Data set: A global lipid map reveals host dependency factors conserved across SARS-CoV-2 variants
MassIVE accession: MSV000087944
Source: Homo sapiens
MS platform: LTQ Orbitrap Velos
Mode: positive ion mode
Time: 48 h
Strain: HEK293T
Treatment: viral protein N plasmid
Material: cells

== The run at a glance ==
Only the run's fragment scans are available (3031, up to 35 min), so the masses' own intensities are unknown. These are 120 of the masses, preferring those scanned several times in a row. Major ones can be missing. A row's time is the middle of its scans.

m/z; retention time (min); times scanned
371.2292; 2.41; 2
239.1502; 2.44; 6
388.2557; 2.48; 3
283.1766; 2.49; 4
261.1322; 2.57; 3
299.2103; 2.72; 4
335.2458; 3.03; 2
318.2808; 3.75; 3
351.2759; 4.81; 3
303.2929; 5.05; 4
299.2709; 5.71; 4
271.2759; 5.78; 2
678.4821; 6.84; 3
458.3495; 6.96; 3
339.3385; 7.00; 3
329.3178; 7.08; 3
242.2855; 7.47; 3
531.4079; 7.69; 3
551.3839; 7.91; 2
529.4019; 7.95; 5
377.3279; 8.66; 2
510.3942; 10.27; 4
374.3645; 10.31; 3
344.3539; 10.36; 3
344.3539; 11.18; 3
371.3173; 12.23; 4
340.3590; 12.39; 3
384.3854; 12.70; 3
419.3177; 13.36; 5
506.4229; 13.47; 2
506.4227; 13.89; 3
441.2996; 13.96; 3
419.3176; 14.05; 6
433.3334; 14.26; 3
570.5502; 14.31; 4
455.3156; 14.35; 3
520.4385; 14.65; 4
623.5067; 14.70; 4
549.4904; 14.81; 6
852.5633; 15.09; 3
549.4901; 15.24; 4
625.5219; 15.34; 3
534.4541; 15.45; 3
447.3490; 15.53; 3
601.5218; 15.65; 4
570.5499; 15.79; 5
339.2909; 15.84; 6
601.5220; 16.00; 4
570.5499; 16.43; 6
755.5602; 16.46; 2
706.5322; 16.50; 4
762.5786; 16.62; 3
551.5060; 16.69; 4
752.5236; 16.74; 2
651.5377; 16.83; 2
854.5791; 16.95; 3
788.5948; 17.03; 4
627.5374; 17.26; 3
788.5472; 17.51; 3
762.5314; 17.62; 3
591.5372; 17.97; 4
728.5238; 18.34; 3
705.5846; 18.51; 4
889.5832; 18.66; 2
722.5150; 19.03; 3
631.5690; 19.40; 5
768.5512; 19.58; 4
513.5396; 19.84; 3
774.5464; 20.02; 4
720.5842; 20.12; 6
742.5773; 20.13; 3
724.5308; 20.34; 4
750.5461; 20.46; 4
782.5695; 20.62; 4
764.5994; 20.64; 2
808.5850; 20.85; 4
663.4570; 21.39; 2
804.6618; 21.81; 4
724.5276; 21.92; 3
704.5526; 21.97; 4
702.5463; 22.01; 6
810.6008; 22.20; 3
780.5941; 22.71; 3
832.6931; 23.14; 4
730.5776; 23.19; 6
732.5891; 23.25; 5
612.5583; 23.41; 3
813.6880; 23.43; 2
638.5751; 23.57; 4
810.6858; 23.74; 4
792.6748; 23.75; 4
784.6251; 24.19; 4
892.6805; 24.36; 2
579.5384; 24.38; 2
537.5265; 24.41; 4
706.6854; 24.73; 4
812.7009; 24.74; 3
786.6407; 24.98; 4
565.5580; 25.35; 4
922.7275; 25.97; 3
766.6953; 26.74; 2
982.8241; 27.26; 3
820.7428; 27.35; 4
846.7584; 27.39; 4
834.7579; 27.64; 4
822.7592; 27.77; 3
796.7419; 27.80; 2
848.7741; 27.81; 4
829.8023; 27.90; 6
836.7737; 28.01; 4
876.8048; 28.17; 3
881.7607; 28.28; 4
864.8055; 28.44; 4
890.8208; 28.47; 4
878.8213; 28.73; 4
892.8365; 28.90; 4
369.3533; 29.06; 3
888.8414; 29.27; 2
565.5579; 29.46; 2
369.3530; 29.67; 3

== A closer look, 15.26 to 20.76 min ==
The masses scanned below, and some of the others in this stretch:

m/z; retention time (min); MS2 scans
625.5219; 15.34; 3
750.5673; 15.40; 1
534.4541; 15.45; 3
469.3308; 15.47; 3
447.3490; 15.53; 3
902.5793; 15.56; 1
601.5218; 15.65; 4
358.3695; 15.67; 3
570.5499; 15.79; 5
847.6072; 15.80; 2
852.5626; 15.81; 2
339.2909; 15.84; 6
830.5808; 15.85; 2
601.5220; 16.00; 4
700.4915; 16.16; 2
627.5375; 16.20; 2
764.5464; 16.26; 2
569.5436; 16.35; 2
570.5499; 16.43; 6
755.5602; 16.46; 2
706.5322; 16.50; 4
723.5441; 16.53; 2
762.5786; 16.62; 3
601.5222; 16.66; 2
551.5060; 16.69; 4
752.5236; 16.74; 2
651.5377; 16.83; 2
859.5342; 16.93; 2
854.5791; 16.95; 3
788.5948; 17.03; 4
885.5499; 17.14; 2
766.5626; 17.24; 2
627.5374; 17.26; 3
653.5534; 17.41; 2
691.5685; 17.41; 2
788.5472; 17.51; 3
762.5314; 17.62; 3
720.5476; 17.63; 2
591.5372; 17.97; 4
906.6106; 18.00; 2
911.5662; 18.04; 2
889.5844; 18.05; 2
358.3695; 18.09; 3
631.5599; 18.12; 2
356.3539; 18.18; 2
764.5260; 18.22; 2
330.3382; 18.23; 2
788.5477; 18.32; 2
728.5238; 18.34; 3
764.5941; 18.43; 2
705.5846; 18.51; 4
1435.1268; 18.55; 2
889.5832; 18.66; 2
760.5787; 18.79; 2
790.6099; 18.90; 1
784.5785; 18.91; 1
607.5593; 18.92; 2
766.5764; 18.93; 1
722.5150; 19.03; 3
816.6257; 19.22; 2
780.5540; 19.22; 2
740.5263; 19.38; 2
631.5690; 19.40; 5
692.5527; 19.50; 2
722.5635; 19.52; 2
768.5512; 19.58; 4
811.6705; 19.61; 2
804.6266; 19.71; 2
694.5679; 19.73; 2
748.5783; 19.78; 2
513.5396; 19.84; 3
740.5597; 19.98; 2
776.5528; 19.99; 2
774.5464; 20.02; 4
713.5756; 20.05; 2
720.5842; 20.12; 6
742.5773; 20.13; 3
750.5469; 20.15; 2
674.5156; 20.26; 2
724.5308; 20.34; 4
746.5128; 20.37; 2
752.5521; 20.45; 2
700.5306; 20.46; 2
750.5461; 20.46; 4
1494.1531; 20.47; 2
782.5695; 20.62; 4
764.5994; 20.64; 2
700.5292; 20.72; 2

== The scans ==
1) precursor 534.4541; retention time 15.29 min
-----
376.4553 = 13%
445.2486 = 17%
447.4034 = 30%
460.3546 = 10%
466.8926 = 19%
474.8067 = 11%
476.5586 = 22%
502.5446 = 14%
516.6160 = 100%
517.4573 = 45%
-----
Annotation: Ion formula probably C33H60NO4+. This scan alone may not settle the call. Much of the strong signal is not assigned to this ion.

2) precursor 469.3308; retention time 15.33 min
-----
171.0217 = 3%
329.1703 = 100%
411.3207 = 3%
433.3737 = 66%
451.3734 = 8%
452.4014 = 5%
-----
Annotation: Ion formula probably C28H46NaO4+. This scan alone may not settle the call.

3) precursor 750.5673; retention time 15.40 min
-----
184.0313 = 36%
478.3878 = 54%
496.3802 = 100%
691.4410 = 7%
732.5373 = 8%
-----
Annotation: Ion C40H81NO9P+, likely [M+H]+ of C40H80NO9P; structure open. Confidence 0.78. Class: Glycerophospholipids. This scan alone may not settle the call.
Peak assignments: m/z 496.3802 C25H55NO6P+

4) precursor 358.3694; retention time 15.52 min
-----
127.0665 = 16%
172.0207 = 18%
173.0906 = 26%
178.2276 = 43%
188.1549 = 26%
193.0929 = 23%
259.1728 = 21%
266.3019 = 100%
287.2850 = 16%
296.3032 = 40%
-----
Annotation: Ion formula probably C22H48NO2+.

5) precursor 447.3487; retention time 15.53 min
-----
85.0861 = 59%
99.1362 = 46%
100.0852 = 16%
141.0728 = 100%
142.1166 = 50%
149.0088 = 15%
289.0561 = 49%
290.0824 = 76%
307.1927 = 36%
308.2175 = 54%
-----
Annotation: Ion formula probably C28H47O4+. Much of the strong signal is not assigned to this ion.

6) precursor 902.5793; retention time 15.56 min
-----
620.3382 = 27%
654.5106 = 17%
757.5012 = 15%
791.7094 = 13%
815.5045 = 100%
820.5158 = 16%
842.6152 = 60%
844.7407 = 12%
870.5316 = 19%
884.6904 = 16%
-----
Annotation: Ion formula probably C47H85NO13P+. This scan alone may not settle the call.

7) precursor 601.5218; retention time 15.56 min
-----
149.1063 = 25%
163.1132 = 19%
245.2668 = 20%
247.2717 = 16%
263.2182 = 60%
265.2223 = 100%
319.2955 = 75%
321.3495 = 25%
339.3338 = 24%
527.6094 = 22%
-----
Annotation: Ion formula probably C39H69O4+. Much of the strong signal is not assigned to this ion.

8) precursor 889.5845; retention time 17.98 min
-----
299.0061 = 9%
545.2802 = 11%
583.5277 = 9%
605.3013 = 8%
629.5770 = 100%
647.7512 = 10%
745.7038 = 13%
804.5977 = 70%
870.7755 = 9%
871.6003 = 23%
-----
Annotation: Ion formula probably C47H86O13P+. This scan alone may not settle the call.

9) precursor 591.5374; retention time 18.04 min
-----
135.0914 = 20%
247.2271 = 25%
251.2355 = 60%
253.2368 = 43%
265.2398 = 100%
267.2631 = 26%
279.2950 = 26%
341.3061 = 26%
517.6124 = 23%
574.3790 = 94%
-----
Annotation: Ion formula probably C38H71O4+. Much of the strong signal is not assigned to this ion.

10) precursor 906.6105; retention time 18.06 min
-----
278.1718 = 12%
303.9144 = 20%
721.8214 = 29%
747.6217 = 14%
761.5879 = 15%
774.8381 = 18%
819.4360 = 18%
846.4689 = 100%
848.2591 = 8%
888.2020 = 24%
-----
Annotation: Ion formula probably C47H89NO13P+. Much of the strong signal is not assigned to this ion.

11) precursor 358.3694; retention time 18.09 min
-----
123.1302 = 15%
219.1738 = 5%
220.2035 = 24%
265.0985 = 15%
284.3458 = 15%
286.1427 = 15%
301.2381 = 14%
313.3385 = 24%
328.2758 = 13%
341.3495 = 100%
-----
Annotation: Ion formula probably C22H48NO2+.

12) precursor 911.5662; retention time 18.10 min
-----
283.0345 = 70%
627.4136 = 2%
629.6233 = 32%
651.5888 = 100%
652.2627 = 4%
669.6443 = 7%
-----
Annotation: Ion C47H85NaO13P+, likely [M+Na]+ of C47H85O13P; structure open. This scan alone may not settle the call. Confidence 0.72.
Peak assignments: m/z 629.6233 C41H82NaO2+

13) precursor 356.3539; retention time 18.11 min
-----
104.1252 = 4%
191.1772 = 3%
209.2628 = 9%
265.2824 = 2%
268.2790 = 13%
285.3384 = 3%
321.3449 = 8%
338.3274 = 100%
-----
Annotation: Ion formula probably C22H46NO2+. Much of the strong signal is not assigned to this ion.

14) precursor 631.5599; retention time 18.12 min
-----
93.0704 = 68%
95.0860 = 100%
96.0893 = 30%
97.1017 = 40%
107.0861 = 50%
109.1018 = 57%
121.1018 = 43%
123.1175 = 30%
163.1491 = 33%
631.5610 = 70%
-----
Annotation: By mass alone: 163.1491 C12H19+, 123.1175 C9H15+, 121.1018 C9H13+, 109.1018 C8H13+, 107.0861 C8H11+, 97.1017 C7H13+, 95.0860 C7H11+, 93.0704 C7H9+.

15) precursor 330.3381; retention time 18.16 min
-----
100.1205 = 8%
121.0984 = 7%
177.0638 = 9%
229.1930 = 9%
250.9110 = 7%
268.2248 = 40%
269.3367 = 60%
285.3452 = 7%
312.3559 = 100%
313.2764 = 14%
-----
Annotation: Ion formula probably C20H44NO2+. Much of the strong signal is not assigned to this ion.

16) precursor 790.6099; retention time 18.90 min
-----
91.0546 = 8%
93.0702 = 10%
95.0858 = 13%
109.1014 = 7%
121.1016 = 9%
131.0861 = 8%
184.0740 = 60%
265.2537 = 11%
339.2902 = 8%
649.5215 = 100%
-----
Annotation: By mass alone: 131.0861 C10H11+, 121.1016 C9H13+, 109.1014 C8H13+, 95.0858 C7H11+, 93.0702 C7H9+, 91.0546 C7H7+.

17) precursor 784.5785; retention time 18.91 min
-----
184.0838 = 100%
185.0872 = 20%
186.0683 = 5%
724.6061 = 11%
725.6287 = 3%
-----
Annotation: Ion formula probably C44H81NO8P+. What was isolated is the M+2 isotope of that ion.

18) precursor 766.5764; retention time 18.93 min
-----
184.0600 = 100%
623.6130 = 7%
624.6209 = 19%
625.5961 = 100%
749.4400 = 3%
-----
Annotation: Ion formula probably C44H81NO7P+. This scan alone may not settle the call.

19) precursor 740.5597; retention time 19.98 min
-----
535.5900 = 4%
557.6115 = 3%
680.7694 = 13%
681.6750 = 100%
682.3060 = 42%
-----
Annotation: Ion formula probably C40H80NNaO7P+. This scan alone may not settle the call. Much of the strong signal is not assigned to this ion.

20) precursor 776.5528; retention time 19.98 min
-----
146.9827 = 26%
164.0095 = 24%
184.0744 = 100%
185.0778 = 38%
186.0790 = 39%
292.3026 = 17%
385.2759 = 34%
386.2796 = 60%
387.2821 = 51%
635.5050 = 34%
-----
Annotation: Ion formula probably C45H77NO7P+. What was isolated is the M+2 isotope of that ion.

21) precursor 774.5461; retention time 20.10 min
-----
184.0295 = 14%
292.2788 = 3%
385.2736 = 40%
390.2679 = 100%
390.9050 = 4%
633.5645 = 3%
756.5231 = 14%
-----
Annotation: Ion formula probably C45H77NO7P+. This scan alone may not settle the call.

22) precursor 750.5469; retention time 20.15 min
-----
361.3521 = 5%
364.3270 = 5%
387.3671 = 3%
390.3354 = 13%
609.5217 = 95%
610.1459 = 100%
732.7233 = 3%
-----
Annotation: Ion formula probably C43H77NO7P+. This scan alone may not settle the call.

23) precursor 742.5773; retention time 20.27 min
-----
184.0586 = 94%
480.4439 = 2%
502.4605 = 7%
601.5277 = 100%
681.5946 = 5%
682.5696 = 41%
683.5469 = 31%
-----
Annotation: Ion formula probably C42H81NO7P+. This scan alone may not settle the call.

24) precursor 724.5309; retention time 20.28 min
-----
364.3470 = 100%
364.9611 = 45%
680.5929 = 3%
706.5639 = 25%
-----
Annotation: The ion is C41H75NO7P+. This scan alone may not settle the call. Much of the strong signal is not assigned to this ion.

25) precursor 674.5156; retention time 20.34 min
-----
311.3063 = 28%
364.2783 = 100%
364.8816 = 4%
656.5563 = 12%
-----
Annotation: Ion formula probably C37H73NO7P+. This scan alone may not settle the call. Confidence 0.78.

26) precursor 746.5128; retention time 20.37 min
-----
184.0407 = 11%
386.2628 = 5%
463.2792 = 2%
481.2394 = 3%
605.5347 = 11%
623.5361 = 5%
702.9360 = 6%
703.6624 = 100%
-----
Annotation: Ion formula probably C41H74NNaO7P+. This scan alone may not settle the call. Much of the strong signal is not assigned to this ion.

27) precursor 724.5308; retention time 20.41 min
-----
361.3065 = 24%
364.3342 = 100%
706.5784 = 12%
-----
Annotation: A weak lead: PE 36:3, C41H76NO8P, [M+H-H2O]+. This scan alone may not settle the call. Confidence 0.68.

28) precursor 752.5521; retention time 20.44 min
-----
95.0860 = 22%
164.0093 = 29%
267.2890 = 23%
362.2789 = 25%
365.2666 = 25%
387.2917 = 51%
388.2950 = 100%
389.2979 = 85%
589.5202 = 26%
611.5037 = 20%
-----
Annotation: By mass alone: 95.0860 C7H11+.

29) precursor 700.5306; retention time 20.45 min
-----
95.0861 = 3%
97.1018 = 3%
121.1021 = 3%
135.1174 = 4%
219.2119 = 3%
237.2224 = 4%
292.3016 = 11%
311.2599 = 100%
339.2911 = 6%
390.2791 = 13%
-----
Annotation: Probably PE O-34:3, C39H74NO7P, as [M+H]+. Confidence 0.89.
Peak assignments: m/z 292.3016 C20H38N+; m/z 311.2599 C19H35O3+; m/z 339.2911 C21H39O3+; m/z 390.2791 C20H41NO4P+

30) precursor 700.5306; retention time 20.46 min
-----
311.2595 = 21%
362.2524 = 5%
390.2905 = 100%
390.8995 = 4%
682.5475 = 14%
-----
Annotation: Ion formula probably C39H75NO7P+. Confidence 0.87. Class: Glycerophospholipids.
Peak assignments: m/z 311.2595 C19H35O3+

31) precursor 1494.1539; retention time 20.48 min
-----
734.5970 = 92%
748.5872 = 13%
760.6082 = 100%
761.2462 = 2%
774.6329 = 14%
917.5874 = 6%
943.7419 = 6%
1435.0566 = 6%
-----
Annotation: Ion formula probably C80H164N2NaO16P2+. Another ion of the same compound would help confirm this. Much of the strong signal is not assigned to this ion.

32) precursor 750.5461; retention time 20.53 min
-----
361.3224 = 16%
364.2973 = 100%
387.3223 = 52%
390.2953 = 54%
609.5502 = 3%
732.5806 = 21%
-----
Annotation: Ion formula probably C43H77NO7P+. This scan alone may not settle the call.

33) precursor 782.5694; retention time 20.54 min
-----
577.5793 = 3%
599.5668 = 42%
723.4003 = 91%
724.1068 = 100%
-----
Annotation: Ion formula probably C42H82NNaO8P+. This scan alone may not settle the call. Much of the strong signal is not assigned to this ion.

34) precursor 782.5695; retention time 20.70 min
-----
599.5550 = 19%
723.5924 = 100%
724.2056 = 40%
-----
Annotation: Ion formula probably C42H82NNaO8P+. This scan alone may not settle the call.

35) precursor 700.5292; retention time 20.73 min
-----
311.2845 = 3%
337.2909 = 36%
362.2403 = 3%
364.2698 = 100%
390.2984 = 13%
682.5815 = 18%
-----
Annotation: The ion is C39H75NO7P+. This scan alone may not settle the call.

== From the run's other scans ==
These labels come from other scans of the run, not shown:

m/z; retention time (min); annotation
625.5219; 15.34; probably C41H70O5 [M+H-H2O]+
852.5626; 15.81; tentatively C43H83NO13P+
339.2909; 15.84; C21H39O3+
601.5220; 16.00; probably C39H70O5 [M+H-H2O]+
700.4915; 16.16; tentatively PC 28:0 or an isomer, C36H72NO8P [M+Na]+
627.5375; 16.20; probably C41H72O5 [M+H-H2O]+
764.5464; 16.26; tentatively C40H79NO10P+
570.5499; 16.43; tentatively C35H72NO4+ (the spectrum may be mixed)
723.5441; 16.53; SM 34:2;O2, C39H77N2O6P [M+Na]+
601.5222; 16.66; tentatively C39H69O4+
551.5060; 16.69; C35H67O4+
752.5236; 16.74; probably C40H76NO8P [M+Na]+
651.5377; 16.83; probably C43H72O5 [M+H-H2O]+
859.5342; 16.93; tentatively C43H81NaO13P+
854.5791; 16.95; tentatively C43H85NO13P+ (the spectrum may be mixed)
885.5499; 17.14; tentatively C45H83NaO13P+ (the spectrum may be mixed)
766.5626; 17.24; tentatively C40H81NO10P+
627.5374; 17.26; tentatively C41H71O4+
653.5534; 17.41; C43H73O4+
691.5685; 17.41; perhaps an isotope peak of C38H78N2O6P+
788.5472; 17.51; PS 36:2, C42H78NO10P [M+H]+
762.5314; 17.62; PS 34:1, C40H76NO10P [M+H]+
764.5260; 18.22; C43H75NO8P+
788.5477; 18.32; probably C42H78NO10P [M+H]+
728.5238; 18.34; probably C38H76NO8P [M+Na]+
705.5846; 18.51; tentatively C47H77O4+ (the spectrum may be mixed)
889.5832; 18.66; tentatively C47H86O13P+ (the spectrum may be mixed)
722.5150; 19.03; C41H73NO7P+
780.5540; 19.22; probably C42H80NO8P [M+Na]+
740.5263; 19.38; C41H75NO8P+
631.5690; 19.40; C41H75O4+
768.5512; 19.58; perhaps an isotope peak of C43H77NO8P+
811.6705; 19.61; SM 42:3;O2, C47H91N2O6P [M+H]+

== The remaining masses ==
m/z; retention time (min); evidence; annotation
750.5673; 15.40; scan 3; probably C40H80NO9P [M+H]+
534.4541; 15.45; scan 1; tentatively C33H60NO4+ (the spectrum may be mixed)
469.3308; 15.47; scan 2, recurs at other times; tentatively C28H46NaO4+ (perhaps background, or a peak's tail)
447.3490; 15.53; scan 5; tentatively C28H47O4+ (the spectrum may be mixed)
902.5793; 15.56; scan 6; tentatively C47H85NO13P+
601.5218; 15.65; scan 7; tentatively C39H69O4+ (the spectrum may be mixed)
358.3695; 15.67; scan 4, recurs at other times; tentatively C22H48NO2+ (perhaps background, or a peak's tail)
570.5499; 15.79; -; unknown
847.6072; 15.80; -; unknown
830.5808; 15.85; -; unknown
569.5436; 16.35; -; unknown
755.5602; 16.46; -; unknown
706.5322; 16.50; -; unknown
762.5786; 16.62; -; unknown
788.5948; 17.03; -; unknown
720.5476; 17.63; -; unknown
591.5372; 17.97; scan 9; tentatively C38H71O4+ (the spectrum may be mixed)
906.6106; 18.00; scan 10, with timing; probably [M+NH4]+ of the molecule that gives 911.5662 (C47H85O13P)
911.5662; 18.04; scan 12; probably C47H85O13P [M+Na]+
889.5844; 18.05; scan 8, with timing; probably [M+H]+ of the molecule that gives 911.5662 (C47H85O13P)
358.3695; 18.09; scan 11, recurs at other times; tentatively C22H48NO2+ (perhaps background, or a peak's tail)
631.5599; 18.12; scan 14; unknown
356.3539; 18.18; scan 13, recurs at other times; tentatively C22H46NO2+ (the spectrum may be mixed) (perhaps background, or a peak's tail)
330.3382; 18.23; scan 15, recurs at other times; tentatively C20H44NO2+ (the spectrum may be mixed) (perhaps background, or a peak's tail)
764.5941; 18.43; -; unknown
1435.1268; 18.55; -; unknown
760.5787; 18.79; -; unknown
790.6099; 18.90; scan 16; unknown
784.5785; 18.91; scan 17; perhaps an isotope peak of C44H81NO8P+
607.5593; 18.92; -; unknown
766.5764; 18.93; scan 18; tentatively C44H81NO7P+
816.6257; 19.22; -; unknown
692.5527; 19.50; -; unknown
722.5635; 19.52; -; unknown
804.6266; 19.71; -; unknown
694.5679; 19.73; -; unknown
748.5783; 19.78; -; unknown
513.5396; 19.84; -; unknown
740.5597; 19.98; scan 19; tentatively C40H80NNaO7P+ (the spectrum may be mixed)
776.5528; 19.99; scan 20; perhaps an isotope peak of C45H77NO7P+
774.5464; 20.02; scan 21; tentatively C45H77NO7P+
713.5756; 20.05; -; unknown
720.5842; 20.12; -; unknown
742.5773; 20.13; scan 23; tentatively C42H81NO7P+
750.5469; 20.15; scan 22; tentatively C43H77NO7P+
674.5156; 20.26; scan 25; tentatively C37H73NO7P+
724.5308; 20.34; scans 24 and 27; tentatively PE 36:3, C41H76NO8P [M+H-H2O]+
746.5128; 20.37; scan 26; tentatively C41H74NNaO7P+ (the spectrum may be mixed)
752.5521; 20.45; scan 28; unknown
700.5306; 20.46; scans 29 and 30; likely PE O-34:3, C39H74NO7P [M+H]+
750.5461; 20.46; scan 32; tentatively C43H77NO7P+
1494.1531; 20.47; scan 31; tentatively C80H164N2NaO16P2+ (the spectrum may be mixed)
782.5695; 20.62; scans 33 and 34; tentatively C42H82NNaO8P+ (the spectrum may be mixed)
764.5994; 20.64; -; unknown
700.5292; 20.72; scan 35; probably C39H75NO7P+

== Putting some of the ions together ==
- At 18.04 min, 3 masses probably come from one molecule, C47H85O13P: 911.5662 [M+Na]+, 889.5844 [M+H]+ and 906.6106 [M+NH4]+.